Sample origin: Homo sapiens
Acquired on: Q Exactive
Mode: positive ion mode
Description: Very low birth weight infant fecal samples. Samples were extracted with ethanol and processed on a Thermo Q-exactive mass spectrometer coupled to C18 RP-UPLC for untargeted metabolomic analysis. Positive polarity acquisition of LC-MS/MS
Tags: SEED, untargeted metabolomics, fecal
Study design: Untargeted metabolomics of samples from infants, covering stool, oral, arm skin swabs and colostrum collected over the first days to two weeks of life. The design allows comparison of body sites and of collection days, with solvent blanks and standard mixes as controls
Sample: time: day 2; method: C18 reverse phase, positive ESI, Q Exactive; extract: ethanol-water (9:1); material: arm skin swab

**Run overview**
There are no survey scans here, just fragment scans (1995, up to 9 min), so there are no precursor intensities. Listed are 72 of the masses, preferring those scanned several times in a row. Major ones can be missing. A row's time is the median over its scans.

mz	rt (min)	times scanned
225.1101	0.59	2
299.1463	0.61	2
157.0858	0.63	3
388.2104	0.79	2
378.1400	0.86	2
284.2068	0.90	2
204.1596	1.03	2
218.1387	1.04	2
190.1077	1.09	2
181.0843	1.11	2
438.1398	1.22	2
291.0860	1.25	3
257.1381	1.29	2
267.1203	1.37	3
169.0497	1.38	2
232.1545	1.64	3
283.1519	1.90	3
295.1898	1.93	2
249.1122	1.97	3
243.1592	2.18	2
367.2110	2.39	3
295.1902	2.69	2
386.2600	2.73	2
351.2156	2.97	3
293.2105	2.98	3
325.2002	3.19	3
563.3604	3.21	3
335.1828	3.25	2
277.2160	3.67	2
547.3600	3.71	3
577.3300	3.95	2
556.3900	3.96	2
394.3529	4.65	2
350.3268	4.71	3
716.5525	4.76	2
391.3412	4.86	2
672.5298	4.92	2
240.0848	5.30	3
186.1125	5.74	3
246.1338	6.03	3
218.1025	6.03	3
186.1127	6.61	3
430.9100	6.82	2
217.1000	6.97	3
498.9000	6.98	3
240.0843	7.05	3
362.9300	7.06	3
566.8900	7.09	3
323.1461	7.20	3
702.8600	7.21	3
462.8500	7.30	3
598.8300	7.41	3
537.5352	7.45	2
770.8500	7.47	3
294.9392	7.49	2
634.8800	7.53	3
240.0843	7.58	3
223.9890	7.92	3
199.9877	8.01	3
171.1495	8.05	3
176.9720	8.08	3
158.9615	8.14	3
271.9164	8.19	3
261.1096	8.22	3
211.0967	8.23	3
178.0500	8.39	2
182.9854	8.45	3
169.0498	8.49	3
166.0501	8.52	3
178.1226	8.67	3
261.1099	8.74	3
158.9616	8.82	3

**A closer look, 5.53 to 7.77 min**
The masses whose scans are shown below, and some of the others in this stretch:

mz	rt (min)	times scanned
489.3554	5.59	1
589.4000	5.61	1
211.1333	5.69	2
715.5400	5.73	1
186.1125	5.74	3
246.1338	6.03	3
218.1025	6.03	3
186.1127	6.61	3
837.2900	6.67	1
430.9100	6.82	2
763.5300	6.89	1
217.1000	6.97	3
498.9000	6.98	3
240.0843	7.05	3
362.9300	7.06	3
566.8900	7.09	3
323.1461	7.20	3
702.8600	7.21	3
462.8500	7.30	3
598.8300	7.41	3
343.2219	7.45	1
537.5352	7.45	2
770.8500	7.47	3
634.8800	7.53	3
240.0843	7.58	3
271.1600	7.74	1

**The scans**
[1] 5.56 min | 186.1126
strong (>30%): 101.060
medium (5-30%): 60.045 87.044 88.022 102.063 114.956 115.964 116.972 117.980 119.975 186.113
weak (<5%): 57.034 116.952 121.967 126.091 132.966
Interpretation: Best ion formula, uncertain: C9H16NO3+. Estimated probability 0.63.
Peaks:
186.113 precursor
101.060 C5H9O2+
87.044 C4H7O2+
60.045 C2H6NO+
57.034 C3H5O+

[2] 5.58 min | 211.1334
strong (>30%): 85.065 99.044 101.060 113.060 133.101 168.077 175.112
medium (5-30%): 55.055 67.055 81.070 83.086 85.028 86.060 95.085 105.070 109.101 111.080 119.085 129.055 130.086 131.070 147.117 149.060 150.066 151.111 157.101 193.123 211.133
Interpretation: C12H19O3+; most likely C12H18O3 as [M+H]+. No structure assigned. Estimated probability 0.73.
Peaks:
211.133 precursor
193.123 C12H17O2+
175.112 C12H15O+
157.101 C12H13+
151.111 C10H15O+
149.060 C9H9O2+
147.117 C11H15+
133.101 C10H13+
131.070 C6H11O3+
129.055 C6H9O3+
119.085 C9H11+
113.060 C6H9O2+
111.080 C7H11O+
109.101 C8H13+
105.070 C8H9+
101.060 C5H9O2+
99.044 C5H7O2+
95.085 C7H11+
85.065 C5H9O+
85.028 C4H5O2+
83.086 C6H11+
81.070 C6H9+
67.055 C5H7+
55.055 C4H7+

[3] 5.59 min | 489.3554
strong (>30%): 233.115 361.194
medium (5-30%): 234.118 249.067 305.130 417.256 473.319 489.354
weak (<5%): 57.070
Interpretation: C28H50NaO5+; most likely C28H50O5 as [M+Na]+. No structure assigned.

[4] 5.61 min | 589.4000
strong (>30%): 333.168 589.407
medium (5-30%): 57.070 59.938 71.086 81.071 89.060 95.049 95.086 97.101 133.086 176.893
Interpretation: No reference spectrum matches. Ranked ion formulas (unconfirmed): C30H58N2O7P+ 0.11. By mass alone: 97.101 C7H13+, 95.086 C7H11+, 89.060 C4H9O2+, 81.071 C6H9+, 71.086 C5H11+, 57.070 C4H9+. Possible markers: 89.060 (polyethylene glycol unit).

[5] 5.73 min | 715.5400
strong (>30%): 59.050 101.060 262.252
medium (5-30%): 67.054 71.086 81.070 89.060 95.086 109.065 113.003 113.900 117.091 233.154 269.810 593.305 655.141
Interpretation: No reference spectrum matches. Ranked ion formulas (unconfirmed): C39H76N2O7P+ 0.18. By mass alone: 95.086 C7H11+, 89.060 C4H9O2+, 81.070 C6H9+, 71.086 C5H11+, 67.054 C5H7+, 59.050 C3H7O+.

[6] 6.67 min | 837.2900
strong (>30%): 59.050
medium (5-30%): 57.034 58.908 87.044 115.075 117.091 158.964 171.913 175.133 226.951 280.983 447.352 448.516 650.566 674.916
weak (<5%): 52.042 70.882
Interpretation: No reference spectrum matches. Formula: undetermined. By mass alone: 87.044 C4H7O2+, 59.050 C3H7O+, 57.034 C3H5O+.

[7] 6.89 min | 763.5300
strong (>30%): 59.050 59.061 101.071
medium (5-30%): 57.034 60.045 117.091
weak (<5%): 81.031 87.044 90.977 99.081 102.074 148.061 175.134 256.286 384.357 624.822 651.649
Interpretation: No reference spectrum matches. Formula: undetermined. By mass alone: 101.071 C4H9N2O+, 60.045 C2H6NO+, 59.061 C2H7N2+, 59.050 C3H7O+, 57.034 C3H5O+.

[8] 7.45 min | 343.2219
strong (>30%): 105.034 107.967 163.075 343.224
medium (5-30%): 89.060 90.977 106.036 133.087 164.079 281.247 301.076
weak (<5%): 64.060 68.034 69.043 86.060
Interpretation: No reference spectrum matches. Formula: undetermined. By mass alone: 133.087 C6H13O3+, 89.060 C4H9O2+. Possible markers: 89.060 (polyethylene glycol unit).

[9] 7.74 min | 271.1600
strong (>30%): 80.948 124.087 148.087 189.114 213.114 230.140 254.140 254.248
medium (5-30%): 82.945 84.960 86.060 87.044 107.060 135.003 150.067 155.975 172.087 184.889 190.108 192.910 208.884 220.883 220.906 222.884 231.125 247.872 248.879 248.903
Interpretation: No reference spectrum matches. Formula: undetermined. By mass alone: 107.060 C6H7N2+, 86.060 C4H8NO+.

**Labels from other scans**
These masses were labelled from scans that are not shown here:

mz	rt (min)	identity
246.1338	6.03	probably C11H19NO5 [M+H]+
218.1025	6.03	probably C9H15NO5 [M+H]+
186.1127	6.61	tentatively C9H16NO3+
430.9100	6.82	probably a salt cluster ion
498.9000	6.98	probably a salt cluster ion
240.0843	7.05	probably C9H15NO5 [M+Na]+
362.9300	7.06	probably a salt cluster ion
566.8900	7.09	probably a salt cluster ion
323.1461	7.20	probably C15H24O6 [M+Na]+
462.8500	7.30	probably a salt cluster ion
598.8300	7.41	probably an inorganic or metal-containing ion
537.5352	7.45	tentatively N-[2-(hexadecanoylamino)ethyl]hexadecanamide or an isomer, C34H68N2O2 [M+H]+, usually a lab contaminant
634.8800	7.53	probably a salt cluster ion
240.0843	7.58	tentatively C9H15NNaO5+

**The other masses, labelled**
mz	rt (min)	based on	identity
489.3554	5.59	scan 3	probably C28H50O5 [M+Na]+
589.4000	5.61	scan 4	unknown
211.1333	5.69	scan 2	probably C12H18O3 [M+H]+
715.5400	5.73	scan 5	unknown
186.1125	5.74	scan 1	tentatively C9H16NO3+
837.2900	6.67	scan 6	unknown
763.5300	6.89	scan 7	unknown
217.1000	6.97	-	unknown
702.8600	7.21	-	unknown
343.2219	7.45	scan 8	unknown
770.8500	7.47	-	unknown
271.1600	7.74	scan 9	unknown